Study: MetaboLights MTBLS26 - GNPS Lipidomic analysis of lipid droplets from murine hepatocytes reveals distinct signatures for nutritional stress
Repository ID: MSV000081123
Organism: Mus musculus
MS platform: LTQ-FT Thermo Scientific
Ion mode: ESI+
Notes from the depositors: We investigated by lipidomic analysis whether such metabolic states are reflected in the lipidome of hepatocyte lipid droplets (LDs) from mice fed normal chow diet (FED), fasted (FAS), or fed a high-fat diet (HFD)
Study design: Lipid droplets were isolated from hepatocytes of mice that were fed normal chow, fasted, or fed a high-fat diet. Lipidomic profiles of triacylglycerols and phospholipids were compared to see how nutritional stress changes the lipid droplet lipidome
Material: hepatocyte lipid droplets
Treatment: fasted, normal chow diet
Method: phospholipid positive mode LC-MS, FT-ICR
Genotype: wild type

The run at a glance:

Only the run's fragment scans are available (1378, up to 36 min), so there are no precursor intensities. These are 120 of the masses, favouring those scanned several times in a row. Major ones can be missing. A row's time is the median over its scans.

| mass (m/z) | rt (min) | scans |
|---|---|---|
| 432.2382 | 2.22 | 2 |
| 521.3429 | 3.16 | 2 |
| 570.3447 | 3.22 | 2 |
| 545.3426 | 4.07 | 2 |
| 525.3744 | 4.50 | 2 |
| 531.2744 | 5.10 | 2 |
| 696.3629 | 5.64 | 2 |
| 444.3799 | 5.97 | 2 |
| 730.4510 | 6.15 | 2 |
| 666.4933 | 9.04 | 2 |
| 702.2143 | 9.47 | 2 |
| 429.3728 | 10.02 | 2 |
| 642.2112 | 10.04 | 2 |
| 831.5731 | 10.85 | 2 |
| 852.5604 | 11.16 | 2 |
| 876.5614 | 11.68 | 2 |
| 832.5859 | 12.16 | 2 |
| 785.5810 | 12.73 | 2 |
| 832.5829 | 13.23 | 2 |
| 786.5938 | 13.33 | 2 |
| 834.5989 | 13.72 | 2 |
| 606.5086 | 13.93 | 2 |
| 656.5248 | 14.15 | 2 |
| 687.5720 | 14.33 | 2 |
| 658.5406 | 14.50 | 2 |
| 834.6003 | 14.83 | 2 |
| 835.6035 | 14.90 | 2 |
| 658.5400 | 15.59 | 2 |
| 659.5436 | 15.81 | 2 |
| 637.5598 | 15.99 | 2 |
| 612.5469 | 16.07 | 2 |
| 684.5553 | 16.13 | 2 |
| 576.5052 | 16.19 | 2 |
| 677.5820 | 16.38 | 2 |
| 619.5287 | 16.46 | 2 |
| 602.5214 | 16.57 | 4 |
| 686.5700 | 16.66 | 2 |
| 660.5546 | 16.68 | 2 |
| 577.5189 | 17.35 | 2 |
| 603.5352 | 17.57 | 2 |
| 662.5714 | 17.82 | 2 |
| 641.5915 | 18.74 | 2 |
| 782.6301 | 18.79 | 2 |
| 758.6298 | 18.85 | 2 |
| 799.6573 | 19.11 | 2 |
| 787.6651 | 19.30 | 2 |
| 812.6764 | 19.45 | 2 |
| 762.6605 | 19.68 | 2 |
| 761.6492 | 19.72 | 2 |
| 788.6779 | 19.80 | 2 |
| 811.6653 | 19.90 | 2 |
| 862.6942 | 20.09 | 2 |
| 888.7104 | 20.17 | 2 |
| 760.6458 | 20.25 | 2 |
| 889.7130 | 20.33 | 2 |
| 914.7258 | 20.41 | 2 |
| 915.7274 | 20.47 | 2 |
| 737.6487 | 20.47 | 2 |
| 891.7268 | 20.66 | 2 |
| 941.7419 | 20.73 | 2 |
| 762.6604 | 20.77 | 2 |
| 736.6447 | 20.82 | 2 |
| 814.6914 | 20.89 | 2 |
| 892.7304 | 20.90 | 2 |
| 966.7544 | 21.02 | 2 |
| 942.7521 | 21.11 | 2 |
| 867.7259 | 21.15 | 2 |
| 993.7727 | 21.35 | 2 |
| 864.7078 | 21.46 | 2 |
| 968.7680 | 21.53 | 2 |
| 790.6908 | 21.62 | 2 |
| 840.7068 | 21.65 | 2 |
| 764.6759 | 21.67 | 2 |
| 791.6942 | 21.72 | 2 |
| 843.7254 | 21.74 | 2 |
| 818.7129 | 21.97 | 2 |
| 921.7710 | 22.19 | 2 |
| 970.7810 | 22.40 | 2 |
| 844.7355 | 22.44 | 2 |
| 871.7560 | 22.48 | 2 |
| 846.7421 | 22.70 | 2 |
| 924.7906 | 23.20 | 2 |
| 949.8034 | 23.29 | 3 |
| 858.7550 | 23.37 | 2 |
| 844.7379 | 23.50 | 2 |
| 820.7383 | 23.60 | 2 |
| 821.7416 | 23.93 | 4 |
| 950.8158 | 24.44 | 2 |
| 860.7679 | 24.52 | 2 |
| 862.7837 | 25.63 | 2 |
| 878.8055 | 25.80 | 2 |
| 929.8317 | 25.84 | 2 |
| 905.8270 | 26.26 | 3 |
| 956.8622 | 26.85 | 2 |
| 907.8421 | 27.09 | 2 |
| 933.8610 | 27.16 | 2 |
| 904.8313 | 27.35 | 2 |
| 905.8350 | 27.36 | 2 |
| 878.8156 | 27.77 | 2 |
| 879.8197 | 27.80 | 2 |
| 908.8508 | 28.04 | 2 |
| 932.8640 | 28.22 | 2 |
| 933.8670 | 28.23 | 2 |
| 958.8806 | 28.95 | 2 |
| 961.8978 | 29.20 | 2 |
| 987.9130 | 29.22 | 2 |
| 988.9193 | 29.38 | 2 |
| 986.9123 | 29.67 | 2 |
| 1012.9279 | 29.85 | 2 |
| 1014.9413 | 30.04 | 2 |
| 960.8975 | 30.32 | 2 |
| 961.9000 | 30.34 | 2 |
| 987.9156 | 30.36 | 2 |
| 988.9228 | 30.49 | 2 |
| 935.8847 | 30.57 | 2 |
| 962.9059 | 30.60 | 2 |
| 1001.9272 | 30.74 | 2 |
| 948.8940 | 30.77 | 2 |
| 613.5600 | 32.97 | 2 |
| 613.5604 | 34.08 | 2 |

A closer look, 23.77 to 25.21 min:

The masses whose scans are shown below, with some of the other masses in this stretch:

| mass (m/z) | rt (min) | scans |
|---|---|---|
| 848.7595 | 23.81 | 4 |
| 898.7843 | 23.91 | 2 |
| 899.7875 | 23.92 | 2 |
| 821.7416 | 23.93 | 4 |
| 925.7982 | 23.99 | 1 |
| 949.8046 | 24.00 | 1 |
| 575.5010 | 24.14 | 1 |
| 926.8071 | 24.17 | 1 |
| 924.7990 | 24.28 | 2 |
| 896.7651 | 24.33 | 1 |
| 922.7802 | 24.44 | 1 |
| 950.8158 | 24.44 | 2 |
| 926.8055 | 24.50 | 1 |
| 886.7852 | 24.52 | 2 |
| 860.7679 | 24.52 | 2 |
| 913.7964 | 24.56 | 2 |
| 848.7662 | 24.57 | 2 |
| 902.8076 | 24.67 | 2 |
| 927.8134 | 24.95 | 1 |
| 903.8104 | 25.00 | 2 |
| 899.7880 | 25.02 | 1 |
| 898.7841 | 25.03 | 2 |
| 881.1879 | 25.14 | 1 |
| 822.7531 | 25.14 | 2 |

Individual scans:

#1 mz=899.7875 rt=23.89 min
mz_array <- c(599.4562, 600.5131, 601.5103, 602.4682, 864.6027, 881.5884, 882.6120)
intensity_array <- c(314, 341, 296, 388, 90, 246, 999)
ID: Ion formula probably C57H104NO6+. What was isolated is the M+1 isotope of that ion.

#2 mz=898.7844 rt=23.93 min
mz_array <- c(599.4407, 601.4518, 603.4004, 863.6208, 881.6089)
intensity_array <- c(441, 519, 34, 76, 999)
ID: Ion formula probably C57H104NO6+. This scan alone may not settle the call. Much of the strong signal is not assigned to this ion.

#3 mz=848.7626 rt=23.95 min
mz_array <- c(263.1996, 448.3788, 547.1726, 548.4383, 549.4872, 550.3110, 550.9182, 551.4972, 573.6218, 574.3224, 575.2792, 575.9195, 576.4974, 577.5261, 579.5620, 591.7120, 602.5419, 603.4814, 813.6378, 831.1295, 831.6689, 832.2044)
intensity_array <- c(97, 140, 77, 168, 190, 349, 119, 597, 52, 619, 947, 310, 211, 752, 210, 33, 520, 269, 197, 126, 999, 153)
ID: Ion formula probably C53H102NO6+. Much of the strong signal is not assigned to this ion.

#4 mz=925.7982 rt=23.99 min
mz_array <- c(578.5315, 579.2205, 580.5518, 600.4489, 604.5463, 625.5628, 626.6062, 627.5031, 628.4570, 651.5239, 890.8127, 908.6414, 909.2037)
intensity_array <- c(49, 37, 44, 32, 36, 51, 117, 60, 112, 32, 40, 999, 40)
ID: Ion formula probably C59H106NO6+. What was isolated is the M+1 isotope of that ion.

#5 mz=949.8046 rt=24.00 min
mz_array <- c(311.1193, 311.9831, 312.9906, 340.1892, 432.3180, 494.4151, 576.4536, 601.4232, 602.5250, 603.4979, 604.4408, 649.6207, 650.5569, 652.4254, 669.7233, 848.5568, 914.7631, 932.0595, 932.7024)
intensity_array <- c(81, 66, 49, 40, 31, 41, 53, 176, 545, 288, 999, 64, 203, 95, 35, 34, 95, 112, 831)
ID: Ion formula probably C61H106NO6+. What was isolated is the M+1 isotope of that ion.

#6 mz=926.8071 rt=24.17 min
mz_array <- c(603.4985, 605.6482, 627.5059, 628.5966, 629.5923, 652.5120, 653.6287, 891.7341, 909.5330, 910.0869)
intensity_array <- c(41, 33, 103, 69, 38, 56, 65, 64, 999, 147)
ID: Ion formula probably C59H108NO6+. This scan alone may not settle the call. Much of the strong signal is not assigned to this ion.

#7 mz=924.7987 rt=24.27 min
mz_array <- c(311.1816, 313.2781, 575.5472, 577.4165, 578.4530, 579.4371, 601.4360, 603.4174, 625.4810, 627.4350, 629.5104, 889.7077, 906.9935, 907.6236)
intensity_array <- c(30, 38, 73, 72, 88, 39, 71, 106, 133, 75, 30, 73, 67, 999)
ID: Ion formula probably C59H106NO6+. Much of the strong signal is not assigned to this ion.

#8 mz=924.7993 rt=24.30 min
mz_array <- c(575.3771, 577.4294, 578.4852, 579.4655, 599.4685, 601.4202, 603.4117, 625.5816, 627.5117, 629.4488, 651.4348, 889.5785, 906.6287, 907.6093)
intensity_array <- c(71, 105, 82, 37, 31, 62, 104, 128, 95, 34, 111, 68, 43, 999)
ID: Ion formula probably C59H106NO6+. This scan alone may not settle the call. Much of the strong signal is not assigned to this ion.

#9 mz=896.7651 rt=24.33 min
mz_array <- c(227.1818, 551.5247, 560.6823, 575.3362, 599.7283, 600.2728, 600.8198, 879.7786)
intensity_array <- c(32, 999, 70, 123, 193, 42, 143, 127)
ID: Ion formula probably C57H102NO6+. This scan alone may not settle the call. (p = 0.72)

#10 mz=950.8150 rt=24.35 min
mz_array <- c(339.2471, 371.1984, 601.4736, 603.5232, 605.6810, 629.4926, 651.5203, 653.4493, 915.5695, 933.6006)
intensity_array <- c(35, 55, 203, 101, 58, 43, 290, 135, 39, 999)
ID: Ion formula probably C61H108NO6+. Much of the strong signal is not assigned to this ion.

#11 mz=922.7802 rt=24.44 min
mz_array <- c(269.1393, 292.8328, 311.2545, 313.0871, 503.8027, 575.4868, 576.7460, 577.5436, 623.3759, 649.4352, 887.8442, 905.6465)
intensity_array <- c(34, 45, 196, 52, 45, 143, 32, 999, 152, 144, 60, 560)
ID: Ion formula probably C59H104NO6+. This scan alone may not settle the call. (p = 0.77).
Assigned peaks: 575.4868 C40H63O2+

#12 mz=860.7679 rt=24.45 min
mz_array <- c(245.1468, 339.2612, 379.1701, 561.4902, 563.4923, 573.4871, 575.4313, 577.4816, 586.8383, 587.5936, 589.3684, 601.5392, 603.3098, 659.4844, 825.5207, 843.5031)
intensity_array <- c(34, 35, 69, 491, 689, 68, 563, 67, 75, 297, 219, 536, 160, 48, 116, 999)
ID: Ion formula probably C54H102NO6+. Much of the strong signal is not assigned to this ion.

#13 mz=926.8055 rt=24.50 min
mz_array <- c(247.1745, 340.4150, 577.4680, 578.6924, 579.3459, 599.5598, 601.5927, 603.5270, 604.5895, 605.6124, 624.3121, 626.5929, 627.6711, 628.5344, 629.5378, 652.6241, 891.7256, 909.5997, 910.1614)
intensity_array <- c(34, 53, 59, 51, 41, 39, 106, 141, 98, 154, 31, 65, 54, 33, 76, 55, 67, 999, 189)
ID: Ion formula probably C59H106NO6+. What was isolated is the M+2 isotope of that ion.

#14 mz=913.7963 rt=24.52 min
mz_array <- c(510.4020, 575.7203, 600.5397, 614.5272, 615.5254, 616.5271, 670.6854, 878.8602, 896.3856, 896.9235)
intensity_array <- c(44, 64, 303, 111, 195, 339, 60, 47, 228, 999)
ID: Ion formula probably C57H105N2O6+. Another ion of the same compound would help confirm this. Much of the strong signal is not assigned to this ion.

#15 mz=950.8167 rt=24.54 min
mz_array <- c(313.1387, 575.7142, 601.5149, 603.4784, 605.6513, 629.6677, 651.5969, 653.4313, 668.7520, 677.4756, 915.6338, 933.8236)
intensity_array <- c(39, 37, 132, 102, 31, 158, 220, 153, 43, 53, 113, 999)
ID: Ion formula probably C61H108NO6+. (p = 0.74). Class: Glycerolipids.
Assigned peaks: 601.5149 C39H69O4+; 651.5969 C41H79O5+

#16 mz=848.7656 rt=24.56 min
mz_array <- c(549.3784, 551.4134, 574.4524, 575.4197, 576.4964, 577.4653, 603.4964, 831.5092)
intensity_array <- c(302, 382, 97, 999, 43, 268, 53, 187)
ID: Ion formula probably C53H102NO6+. This scan alone may not settle the call. Much of the strong signal is not assigned to this ion.

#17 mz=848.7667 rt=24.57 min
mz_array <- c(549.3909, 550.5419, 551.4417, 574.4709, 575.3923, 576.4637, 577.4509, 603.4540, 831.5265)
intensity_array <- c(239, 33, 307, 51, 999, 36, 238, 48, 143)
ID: Ion formula probably C53H102NO6+. This scan alone may not settle the call. Much of the strong signal is not assigned to this ion.

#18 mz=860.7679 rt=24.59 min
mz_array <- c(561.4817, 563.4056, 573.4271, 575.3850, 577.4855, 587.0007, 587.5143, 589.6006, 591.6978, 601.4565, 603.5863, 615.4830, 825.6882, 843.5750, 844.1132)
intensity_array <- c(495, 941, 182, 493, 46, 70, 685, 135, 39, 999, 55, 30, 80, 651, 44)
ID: Ion formula probably C54H102NO6+. Much of the strong signal is not assigned to this ion.

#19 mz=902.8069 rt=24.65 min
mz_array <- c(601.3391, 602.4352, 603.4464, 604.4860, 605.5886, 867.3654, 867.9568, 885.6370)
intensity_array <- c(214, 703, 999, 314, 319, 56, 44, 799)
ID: Ion formula probably C57H106NO6+. What was isolated is the M+2 isotope of that ion.

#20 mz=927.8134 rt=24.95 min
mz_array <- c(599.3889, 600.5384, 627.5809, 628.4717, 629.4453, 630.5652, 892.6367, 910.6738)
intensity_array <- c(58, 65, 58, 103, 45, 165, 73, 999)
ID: Ion formula probably C59H108NO6+. What was isolated is the M+1 isotope of that ion.

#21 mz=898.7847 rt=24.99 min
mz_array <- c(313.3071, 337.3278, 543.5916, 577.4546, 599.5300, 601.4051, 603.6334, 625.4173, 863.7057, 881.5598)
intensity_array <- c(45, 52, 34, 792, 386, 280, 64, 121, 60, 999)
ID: Ion formula probably C57H104NO6+. This scan alone may not settle the call. Much of the strong signal is not assigned to this ion.

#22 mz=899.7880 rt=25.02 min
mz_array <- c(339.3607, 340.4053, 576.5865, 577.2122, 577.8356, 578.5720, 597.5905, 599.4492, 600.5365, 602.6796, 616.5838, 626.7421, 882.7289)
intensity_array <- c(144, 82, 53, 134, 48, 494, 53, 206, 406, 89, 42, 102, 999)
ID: Ion formula probably C57H104NO6+. What was isolated is the M+1 isotope of that ion.

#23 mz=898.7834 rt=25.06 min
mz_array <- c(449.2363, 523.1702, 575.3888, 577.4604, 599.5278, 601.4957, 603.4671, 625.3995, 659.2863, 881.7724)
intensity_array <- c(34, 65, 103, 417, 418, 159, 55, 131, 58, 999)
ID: Ion formula probably C57H104NO6+. This scan alone may not settle the call. Much of the strong signal is not assigned to this ion.

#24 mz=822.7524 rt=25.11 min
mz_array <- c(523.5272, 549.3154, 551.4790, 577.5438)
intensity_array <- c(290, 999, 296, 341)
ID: Ion formula probably C51H100NO6+. This scan alone may not settle the call. Much of the strong signal is not assigned to this ion.

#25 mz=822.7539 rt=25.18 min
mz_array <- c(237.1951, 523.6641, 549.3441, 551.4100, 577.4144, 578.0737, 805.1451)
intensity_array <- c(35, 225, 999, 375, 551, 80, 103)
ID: Ion formula probably C51H100NO6+. This scan alone may not settle the call. Much of the strong signal is not assigned to this ion.

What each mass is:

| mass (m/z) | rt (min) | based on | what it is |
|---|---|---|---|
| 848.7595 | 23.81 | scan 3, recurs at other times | tentatively C53H102NO6+ (the spectrum may be mixed) (perhaps background, or a peak's tail) |
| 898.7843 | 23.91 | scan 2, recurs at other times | tentatively C57H104NO6+ (the spectrum may be mixed) (perhaps background, or a peak's tail) |
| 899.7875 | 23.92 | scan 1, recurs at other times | perhaps an isotope peak of C57H104NO6+ (perhaps background, or a peak's tail) |
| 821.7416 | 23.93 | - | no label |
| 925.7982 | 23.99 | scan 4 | perhaps an isotope peak of C59H106NO6+ |
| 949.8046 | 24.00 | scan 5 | perhaps an isotope peak of C61H106NO6+ |
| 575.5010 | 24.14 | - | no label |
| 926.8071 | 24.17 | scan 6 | tentatively C59H108NO6+ (the spectrum may be mixed) |
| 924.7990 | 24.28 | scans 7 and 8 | tentatively C59H106NO6+ (the spectrum may be mixed) |
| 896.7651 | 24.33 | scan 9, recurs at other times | tentatively C57H102NO6+ (perhaps background, or a peak's tail) |
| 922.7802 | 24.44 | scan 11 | tentatively C59H104NO6+ |
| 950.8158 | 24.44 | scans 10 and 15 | tentatively C61H108NO6+ (the spectrum may be mixed) |
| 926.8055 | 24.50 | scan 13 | perhaps an isotope peak of C59H106NO6+ |
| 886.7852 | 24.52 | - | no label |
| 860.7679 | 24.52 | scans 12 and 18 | tentatively C54H102NO6+ (the spectrum may be mixed) |
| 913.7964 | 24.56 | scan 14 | tentatively C57H105N2O6+ (the spectrum may be mixed) |
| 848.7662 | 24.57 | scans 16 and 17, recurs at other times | tentatively C53H102NO6+ (the spectrum may be mixed) (perhaps background, or a peak's tail) |
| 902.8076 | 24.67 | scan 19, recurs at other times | perhaps an isotope peak of C57H106NO6+ (perhaps background, or a peak's tail) |
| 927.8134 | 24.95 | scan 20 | perhaps an isotope peak of C59H108NO6+ |
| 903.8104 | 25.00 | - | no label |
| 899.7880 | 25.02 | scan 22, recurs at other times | perhaps an isotope peak of C57H104NO6+ (perhaps background, or a peak's tail) |
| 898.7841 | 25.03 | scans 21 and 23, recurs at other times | tentatively C57H104NO6+ (the spectrum may be mixed) (perhaps background, or a peak's tail) |
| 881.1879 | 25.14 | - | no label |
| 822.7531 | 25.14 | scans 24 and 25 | tentatively C51H100NO6+ (the spectrum may be mixed) |